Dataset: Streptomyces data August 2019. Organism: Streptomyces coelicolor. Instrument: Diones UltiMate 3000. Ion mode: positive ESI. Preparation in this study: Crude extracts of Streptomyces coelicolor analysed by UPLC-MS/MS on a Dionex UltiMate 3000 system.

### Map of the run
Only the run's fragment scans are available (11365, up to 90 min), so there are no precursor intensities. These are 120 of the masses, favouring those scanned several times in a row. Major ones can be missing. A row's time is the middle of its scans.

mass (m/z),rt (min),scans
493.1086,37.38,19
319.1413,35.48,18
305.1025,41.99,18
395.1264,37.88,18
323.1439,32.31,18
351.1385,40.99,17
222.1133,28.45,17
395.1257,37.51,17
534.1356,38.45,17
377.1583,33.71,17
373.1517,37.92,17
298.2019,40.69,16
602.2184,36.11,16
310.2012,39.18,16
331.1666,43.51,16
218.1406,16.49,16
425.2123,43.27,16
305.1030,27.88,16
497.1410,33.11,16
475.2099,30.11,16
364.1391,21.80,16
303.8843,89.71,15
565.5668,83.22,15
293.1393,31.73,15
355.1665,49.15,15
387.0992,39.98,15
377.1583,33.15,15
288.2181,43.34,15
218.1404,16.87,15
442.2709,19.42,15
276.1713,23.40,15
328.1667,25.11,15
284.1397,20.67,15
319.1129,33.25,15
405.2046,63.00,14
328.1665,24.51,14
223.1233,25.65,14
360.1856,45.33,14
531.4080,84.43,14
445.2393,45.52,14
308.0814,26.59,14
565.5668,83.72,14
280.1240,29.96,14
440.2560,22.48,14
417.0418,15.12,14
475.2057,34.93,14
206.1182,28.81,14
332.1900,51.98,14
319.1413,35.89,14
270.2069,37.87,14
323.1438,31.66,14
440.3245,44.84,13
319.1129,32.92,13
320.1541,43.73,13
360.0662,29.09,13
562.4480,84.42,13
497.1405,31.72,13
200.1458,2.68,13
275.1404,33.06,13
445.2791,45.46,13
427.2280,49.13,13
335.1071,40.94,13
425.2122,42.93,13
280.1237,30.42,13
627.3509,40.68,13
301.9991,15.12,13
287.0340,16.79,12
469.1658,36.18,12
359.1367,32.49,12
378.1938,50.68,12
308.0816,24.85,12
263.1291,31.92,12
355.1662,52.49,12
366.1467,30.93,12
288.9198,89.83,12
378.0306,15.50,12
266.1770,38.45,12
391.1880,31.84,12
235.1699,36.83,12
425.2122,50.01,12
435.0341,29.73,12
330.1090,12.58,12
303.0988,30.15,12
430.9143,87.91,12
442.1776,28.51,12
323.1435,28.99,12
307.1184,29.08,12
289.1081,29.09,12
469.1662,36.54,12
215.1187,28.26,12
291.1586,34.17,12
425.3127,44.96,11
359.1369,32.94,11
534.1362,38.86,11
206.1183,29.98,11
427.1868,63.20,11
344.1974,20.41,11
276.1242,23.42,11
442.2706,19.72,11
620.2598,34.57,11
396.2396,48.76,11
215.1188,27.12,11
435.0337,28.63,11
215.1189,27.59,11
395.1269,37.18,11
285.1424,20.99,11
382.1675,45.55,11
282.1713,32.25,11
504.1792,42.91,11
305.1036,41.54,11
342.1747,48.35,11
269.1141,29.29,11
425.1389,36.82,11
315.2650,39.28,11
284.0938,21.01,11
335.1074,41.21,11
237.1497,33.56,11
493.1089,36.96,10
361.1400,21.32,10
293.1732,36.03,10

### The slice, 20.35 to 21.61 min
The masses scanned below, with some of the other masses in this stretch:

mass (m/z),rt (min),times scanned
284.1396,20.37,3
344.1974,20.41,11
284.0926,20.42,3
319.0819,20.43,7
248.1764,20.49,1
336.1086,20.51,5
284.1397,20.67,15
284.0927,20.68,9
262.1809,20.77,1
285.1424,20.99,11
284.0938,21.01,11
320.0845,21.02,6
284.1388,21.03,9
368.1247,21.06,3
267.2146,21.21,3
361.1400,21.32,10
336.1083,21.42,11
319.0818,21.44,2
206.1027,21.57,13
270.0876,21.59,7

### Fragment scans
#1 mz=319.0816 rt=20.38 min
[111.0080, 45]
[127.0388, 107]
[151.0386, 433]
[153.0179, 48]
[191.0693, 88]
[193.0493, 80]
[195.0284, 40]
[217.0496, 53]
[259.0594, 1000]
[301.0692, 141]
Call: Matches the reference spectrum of Octoketide 4b. Formula C16H14O7, ion [M+H]+, structure Cc1cc(O)cc2c1C(=O)CC(O)(Cc1cc(=O)cc(O)o1)O2.
Annotated peaks: 301.0692 = C16H13O6+ (H2O lost) | 259.0594 = C14H11O5+ (C2H4O2 lost) | 217.0496 = C12H9O4+ | 195.0284 = C9H7O5+ | 193.0493 = C10H9O4+ (piece *C1(O)CC(=O)c2c(C)cc(O)cc2O1) | 191.0693 = C11H11O3+ | 153.0179 = C7H5O4+ | 151.0386 = C8H7O3+ | 127.0388 = C6H7O3+ (piece *Cc1cc(=O)cc(O)o1) | 111.0080 = C5H3O3+ (piece *c1cc(=O)cc(O)o1)

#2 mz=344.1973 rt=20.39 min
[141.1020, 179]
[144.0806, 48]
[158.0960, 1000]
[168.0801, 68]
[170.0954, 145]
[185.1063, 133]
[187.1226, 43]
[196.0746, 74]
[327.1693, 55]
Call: Likely formula C19H25N3O3 ([M+H]+, ion C19H26N3O3+).
Annotated peaks: 327.1693 = C19H23N2O3+ (NH3 lost) | 196.0746 = C13H10NO+ | 187.1226 = C12H15N2+ | 185.1063 = C12H13N2+ | 170.0954 = C12H12N+ | 168.0801 = C12H10N+ | 158.0960 = C11H12N+ | 144.0806 = C10H10N+ | 141.1020 = C7H13N2O+
Candidates for C19H25N3O3 [M+H]+, with the chance of each: CCC(C)C(NC(=O)C1Cc2c([nH]c3ccccc23)C(C)N1)C(=O)O (in silico) (0.11) | CC(C)CC(NC(=O)C1Cc2c([nH]c3ccccc23)C(C)N1)C(=O)O (in silico) (0.03) | other (0.86)

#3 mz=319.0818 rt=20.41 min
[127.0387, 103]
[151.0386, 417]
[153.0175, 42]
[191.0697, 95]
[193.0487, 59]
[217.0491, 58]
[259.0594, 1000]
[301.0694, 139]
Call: [M+H]+, C16H14O7, Cc1cc(O)cc2c1C(=O)CC(O)(Cc1cc(=O)cc(O)o1)O2, Octoketide 4b [level 2].
Annotated peaks: 301.0694 = C16H13O6+ (H2O lost) | 259.0594 = C14H11O5+ (C2H4O2 lost) | 217.0491 = C12H9O4+ | 193.0487 = C10H9O4+ (piece *C1(O)CC(=O)c2c(C)cc(O)cc2O1) | 191.0697 = C11H11O3+ | 153.0175 = C7H5O4+ | 151.0386 = C8H7O3+ | 127.0387 = C6H7O3+ (piece *Cc1cc(=O)cc(O)o1)

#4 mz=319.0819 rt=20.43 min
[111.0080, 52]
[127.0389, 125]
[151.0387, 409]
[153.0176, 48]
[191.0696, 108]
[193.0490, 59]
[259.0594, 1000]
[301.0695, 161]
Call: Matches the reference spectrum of Octoketide 4b. Formula C16H14O7, ion [M+H]+, structure Cc1cc(O)cc2c1C(=O)CC(O)(Cc1cc(=O)cc(O)o1)O2.
Annotated peaks: 301.0695 = C16H13O6+ (H2O lost) | 259.0594 = C14H11O5+ (C2H4O2 lost) | 193.0490 = C10H9O4+ (piece *C1(O)CC(=O)c2c(C)cc(O)cc2O1) | 191.0696 = C11H11O3+ | 153.0176 = C7H5O4+ | 151.0387 = C8H7O3+ | 127.0389 = C6H7O3+ (piece *Cc1cc(=O)cc(O)o1) | 111.0080 = C5H3O3+ (piece *c1cc(=O)cc(O)o1)

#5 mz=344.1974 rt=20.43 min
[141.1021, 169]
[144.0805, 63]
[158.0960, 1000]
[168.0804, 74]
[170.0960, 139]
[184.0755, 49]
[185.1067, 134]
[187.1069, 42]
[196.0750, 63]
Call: Likely formula C19H25N3O3 ([M+H]+, ion C19H26N3O3+). Class: Carboxylic acids and derivatives.
Annotated peaks: 196.0750 = C13H10NO+ | 187.1069 = C8H15N2O3+ | 185.1067 = C12H13N2+ | 184.0755 = C12H10NO+ | 170.0960 = C12H12N+ | 168.0804 = C12H10N+ | 158.0960 = C11H12N+ | 144.0805 = C10H10N+ | 141.1021 = C7H13N2O+
Candidates for C19H25N3O3 [M+H]+, with the chance of each: CCC(C)C(NC(=O)C1Cc2c([nH]c3ccccc23)C(C)N1)C(=O)O (in silico) (0.11) | CC(C)CC(NC(=O)C1Cc2c([nH]c3ccccc23)C(C)N1)C(=O)O (in silico) (0.03) | other (0.86)

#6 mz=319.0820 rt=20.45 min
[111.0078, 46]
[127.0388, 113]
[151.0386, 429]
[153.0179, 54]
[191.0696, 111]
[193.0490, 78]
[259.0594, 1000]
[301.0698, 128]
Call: Octoketide 4b, C16H14O7, [M+H]+, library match (level 2). SMILES Cc1cc(O)cc2c1C(=O)CC(O)(Cc1cc(=O)cc(O)o1)O2 Isomers are not excluded.
Annotated peaks: 301.0698 = C16H13O6+ (H2O lost) | 259.0594 = C14H11O5+ (C2H4O2 lost) | 193.0490 = C10H9O4+ (piece *C1(O)CC(=O)c2c(C)cc(O)cc2O1) | 191.0696 = C11H11O3+ | 153.0179 = C7H5O4+ | 151.0386 = C8H7O3+ | 127.0388 = C6H7O3+ (piece *Cc1cc(=O)cc(O)o1) | 111.0078 = C5H3O3+ (piece *c1cc(=O)cc(O)o1)

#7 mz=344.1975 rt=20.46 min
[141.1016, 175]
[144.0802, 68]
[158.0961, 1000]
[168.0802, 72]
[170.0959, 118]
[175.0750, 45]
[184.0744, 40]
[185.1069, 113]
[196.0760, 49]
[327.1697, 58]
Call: Likely formula C19H25N3O3 ([M+H]+, ion C19H26N3O3+).
Annotated peaks: 327.1697 = C19H23N2O3+ (NH3 lost) | 196.0760 = C13H10NO+ | 185.1069 = C12H13N2+ | 175.0750 = C11H11O2+ | 170.0959 = C12H12N+ | 168.0802 = C12H10N+ | 158.0961 = C11H12N+ | 144.0802 = C10H10N+ | 141.1016 = C7H13N2O+
Candidates for C19H25N3O3 [M+H]+, with the chance of each: CCC(C)C(NC(=O)C1Cc2c([nH]c3ccccc23)C(C)N1)C(=O)O (in silico) (0.11) | CC(C)CC(NC(=O)C1Cc2c([nH]c3ccccc23)C(C)N1)C(=O)O (in silico) (0.03) | other (0.86)

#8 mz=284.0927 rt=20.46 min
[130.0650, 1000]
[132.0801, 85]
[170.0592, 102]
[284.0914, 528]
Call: Tentative composition C16H14NO4+.
Annotated peaks: 284.0914 = C16H14NO4+ (precursor) | 170.0592 = C11H8NO+ | 132.0801 = C9H10N+ | 130.0650 = C9H8N+

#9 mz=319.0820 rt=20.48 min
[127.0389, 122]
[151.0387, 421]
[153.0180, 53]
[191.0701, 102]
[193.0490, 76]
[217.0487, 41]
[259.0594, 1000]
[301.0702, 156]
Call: [M+H]+, C16H14O7, C1(O)(Cc2cc(=O)cc(O)o2)CC(=O)c2c(C)cc(O)cc2O1, Octoketide 4b [level 2].
Annotated peaks: 301.0702 = C16H13O6+ (H2O lost) | 259.0594 = C14H11O5+ (C2H4O2 lost) | 217.0487 = C12H9O4+ | 193.0490 = C10H9O4+ (piece *C1(O)CC(=O)c2c(C)cc(O)cc2O1) | 191.0701 = C11H11O3+ | 153.0180 = C7H5O4+ | 151.0387 = C8H7O3+ | 127.0389 = C6H7O3+ (piece *Cc1cc(=O)cc(O)o1)

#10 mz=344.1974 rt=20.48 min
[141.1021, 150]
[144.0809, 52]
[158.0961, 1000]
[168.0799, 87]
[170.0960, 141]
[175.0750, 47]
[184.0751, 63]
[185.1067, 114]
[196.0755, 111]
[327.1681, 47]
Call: Likely formula C19H25N3O3 ([M+H]+, ion C19H26N3O3+).
Annotated peaks: 327.1681 = C19H23N2O3+ (NH3 lost) | 196.0755 = C13H10NO+ | 185.1067 = C12H13N2+ | 184.0751 = C12H10NO+ | 175.0750 = C11H11O2+ | 170.0960 = C12H12N+ | 168.0799 = C12H10N+ | 158.0961 = C11H12N+ | 144.0809 = C10H10N+ | 141.1021 = C7H13N2O+
Candidates for C19H25N3O3 [M+H]+, with the chance of each: CCC(C)C(NC(=O)C1Cc2c([nH]c3ccccc23)C(C)N1)C(=O)O (in silico) (0.11) | CC(C)CC(NC(=O)C1Cc2c([nH]c3ccccc23)C(C)N1)C(=O)O (in silico) (0.03) | other (0.86)

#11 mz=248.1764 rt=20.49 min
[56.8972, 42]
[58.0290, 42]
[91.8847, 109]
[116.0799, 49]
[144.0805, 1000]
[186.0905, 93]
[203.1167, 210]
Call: [M+NH4]+ of C14H18N2O; a weak lead is tryptamine-C4:0, CCCC(=O)NCCc1c[nH]c2ccccc12 or something close to it. Class: Indoles and derivatives.
Annotated peaks: 203.1167 = C12H15N2O+ (C2H7N lost) | 144.0805 = C10H10N+ | 58.0290 = C2H4NO+
Candidates for C14H18N2O [M+NH4]+, with the chance of each: tryptamine-C4:0, CCCC(=O)NCCc1c[nH]c2ccccc12 (0.18) | other (0.82)

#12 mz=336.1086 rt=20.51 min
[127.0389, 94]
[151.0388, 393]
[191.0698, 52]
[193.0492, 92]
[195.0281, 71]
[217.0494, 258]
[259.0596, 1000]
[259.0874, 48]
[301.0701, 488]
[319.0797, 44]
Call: Tentatively SEK-4b, Cc1cc(O)cc2c1C(=O)CC(O)(Cc1cc(O)cc(=O)o1)O2 (C16H14O7, [M+NH4]+).
Annotated peaks: 319.0797 = C16H15O7+ (NH3 lost) | 301.0701 = C16H13O6+ (H2O + NH3 lost) | 259.0596 = C14H11O5+ (C2H7NO2 lost) | 217.0494 = C12H9O4+ | 195.0281 = C9H7O5+ | 193.0492 = C10H9O4+ | 191.0698 = C11H11O3+ | 151.0388 = C8H7O3+ | 127.0389 = C6H7O3+
Candidates for C16H14O7 [M+NH4]+, with the chance of each: SEK-4b, Cc1cc(O)cc2c1C(=O)CC(O)(Cc1cc(O)cc(=O)o1)O2 (0.70) | CC1(O)CC(=O)c2c(Cc3cc(O)cc(=O)o3)cc(O)cc2O1 (0.04) | other (0.26)

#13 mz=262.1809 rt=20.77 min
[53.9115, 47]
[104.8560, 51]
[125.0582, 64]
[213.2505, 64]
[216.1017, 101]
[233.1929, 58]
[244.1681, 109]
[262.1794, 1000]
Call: Tentative composition C16H24NO2+.

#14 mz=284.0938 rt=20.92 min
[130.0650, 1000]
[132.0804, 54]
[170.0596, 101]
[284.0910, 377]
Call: Tentative composition C16H14NO4+.
Annotated peaks: 284.0910 = C16H14NO4+ (precursor) | 170.0596 = C11H8NO+ | 132.0804 = C9H10N+ | 130.0650 = C9H8N+

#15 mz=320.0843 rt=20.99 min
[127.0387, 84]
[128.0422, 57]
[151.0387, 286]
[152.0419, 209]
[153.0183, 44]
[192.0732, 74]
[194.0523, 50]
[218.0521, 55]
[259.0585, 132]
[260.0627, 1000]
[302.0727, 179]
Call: Tentative composition C16H15O7+. The selected precursor is its M+1 isotope peak.

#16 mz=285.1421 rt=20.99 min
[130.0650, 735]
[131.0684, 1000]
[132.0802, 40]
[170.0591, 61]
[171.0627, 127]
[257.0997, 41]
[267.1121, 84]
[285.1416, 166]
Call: cyclo(L-Trp-L-Pro), O=C1NC(Cc2c[nH]c3ccccc23)C(=O)N2CCCC12 or a close isomer (C16H17N3O2, [M+H]+). Class: Carboxylic acids and derivatives. The selected precursor is its M+1 isotope peak.

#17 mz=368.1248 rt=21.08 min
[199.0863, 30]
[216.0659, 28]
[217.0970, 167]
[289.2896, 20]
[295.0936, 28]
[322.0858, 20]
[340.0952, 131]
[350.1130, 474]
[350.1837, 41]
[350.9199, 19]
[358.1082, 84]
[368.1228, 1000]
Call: Tentative composition C19H18N3O5+.
Annotated peaks: 368.1228 = C19H18N3O5+ (precursor) | 350.1130 = C19H16N3O4+ (H2O lost) | 340.0952 = C17H14N3O5+ (C2H4 lost) | 295.0936 = C18H15O4+ (CH3N3O lost) | 217.0970 = C12H13N2O2+ | 216.0659 = C12H10NO3+ | 199.0863 = C12H11N2O+

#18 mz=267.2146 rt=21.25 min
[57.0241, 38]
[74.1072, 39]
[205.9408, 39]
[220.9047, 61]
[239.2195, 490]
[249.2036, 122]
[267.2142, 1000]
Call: Mass differences fit H2O to 249.2036, CO to 239.2195.

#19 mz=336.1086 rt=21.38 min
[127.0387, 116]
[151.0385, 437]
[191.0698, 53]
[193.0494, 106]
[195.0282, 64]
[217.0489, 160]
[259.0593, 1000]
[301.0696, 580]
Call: Likely SEK-4b, Cc1cc(O)cc2c1C(=O)CC(O)(Cc1cc(O)cc(=O)o1)O2 (C16H14O7, [M+NH4]+).
Annotated peaks: 301.0696 = C16H13O6+ (H2O + NH3 lost) | 259.0593 = C14H11O5+ (C2H7NO2 lost) | 217.0489 = C12H9O4+ | 195.0282 = C9H7O5+ | 193.0494 = C10H9O4+ (piece *C1(O)CC(=O)c2c(C)cc(O)cc2O1) | 191.0698 = C11H11O3+ | 151.0385 = C8H7O3+ | 127.0387 = C6H7O3+ (piece *Cc1cc(O)cc(=O)o1)
Candidates for C16H14O7 [M+NH4]+, with the chance of each: SEK-4b, Cc1cc(O)cc2c1C(=O)CC(O)(Cc1cc(O)cc(=O)o1)O2 (0.71) | CC1(O)CC(=O)c2c(Cc3cc(O)cc(=O)o3)cc(O)cc2O1 (0.04) | other (0.25)

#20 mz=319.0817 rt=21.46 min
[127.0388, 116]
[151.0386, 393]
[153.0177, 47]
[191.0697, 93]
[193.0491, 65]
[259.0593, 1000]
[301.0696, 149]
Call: Level 2: Octoketide 4b | C16H14O7 | [M+H]+ | Cc1cc(O)cc2c1C(=O)CC(O)(Cc1cc(=O)cc(O)o1)O2.
Annotated peaks: 301.0696 = C16H13O6+ (H2O lost) | 259.0593 = C14H11O5+ (C2H4O2 lost) | 193.0491 = C10H9O4+ (piece *C1(O)CC(=O)c2c(C)cc(O)cc2O1) | 191.0697 = C11H11O3+ | 153.0177 = C7H5O4+ | 151.0386 = C8H7O3+ | 127.0388 = C6H7O3+ (piece *Cc1cc(=O)cc(O)o1)

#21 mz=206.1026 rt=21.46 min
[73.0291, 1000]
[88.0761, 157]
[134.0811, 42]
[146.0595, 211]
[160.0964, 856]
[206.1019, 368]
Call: Likely formula C8H15NO5 ([M+H]+, ion C8H16NO5+).
Annotated peaks: 206.1019 = C8H16NO5+ (precursor) | 160.0964 = C7H14NO3+ (CH2O2 lost) | 134.0811 = C5H12NO3+ (C3H4O2 lost) | 88.0761 = C4H10NO+ | 73.0291 = C3H5O2+
Candidates for C8H15NO5 [M+H]+, with the chance of each: O=COCCN(CCO)CCOC=O (in silico) (0.12) | other (0.88)

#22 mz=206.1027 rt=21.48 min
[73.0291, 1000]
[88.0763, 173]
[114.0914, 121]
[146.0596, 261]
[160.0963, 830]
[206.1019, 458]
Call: Likely formula C8H15NO5 ([M+H]+, ion C8H16NO5+).
Annotated peaks: 206.1019 = C8H16NO5+ (precursor) | 160.0963 = C7H14NO3+ (CH2O2 lost) | 114.0914 = C6H12NO+ (C2H4O4 lost) | 88.0763 = C4H10NO+ | 73.0291 = C3H5O2+
Candidates for C8H15NO5 [M+H]+, with the chance of each: O=COCCN(CCO)CCOC=O (in silico) (0.12) | other (0.88)

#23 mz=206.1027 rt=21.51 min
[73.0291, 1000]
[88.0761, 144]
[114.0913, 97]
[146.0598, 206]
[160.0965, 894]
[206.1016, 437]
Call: Likely formula C8H15NO5 ([M+H]+, ion C8H16NO5+).
Annotated peaks: 206.1016 = C8H16NO5+ (precursor) | 160.0965 = C7H14NO3+ (CH2O2 lost) | 114.0913 = C6H12NO+ (C2H4O4 lost) | 88.0761 = C4H10NO+ | 73.0291 = C3H5O2+
Candidates for C8H15NO5 [M+H]+, with the chance of each: O=COCCN(CCO)CCOC=O (in silico) (0.12) | other (0.88)

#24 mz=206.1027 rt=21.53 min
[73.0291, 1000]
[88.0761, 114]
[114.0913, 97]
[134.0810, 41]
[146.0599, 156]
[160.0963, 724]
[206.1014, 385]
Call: Likely formula C8H15NO5 ([M+H]+, ion C8H16NO5+).
Annotated peaks: 206.1014 = C8H16NO5+ (precursor) | 160.0963 = C7H14NO3+ (CH2O2 lost) | 134.0810 = C5H12NO3+ (C3H4O2 lost) | 114.0913 = C6H12NO+ (C2H4O4 lost) | 88.0761 = C4H10NO+ | 73.0291 = C3H5O2+
Candidates for C8H15NO5 [M+H]+, with the chance of each: O=COCCN(CCO)CCOC=O (in silico) (0.12) | other (0.88)

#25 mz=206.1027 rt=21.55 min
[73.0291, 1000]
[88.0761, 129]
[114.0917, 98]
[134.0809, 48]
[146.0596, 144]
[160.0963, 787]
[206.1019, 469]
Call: Likely formula C8H15NO5 ([M+H]+, ion C8H16NO5+).
Annotated peaks: 206.1019 = C8H16NO5+ (precursor) | 160.0963 = C7H14NO3+ (CH2O2 lost) | 134.0809 = C5H12NO3+ (C3H4O2 lost) | 114.0917 = C6H12NO+ (C2H4O4 lost) | 88.0761 = C4H10NO+ | 73.0291 = C3H5O2+
Candidates for C8H15NO5 [M+H]+, with the chance of each: O=COCCN(CCO)CCOC=O (in silico) (0.12) | other (0.88)

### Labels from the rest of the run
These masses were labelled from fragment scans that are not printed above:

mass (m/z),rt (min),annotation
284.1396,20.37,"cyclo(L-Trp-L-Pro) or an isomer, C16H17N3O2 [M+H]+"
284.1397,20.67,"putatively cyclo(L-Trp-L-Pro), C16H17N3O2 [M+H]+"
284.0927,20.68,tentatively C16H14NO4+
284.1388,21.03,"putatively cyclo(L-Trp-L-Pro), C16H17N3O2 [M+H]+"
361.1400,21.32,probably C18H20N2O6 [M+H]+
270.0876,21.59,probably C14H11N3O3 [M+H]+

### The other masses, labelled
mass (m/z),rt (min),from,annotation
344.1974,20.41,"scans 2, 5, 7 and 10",probably C19H25N3O3 [M+H]+
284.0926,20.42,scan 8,tentatively C16H14NO4+
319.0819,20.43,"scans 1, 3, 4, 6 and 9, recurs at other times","putatively Octoketide 4b, C16H14O7 [M+H]+ (perhaps background, or a peak's tail)"
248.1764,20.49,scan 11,"tentatively tryptamine-C4:0 or an isomer, C14H18N2O [M+NH4]+"
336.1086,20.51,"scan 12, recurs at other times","tentatively SEK-4b, C16H14O7 [M+NH4]+ (perhaps background, or a peak's tail)"
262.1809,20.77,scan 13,tentatively C16H24NO2+
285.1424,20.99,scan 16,perhaps an isotope peak of C16H18N3O2+
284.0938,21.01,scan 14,tentatively C16H14NO4+
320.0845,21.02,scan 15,perhaps an isotope peak of C16H15O7+
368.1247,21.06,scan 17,tentatively C19H18N3O5+
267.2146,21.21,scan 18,unknown
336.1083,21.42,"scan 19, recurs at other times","likely SEK-4b, C16H14O7 [M+NH4]+ (perhaps background, or a peak's tail)"
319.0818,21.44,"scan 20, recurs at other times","putatively Octoketide 4b, C16H14O7 [M+H]+ (perhaps background, or a peak's tail)"
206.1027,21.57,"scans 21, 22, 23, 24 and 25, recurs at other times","probably C8H15NO5 [M+H]+ (perhaps background, or a peak's tail)"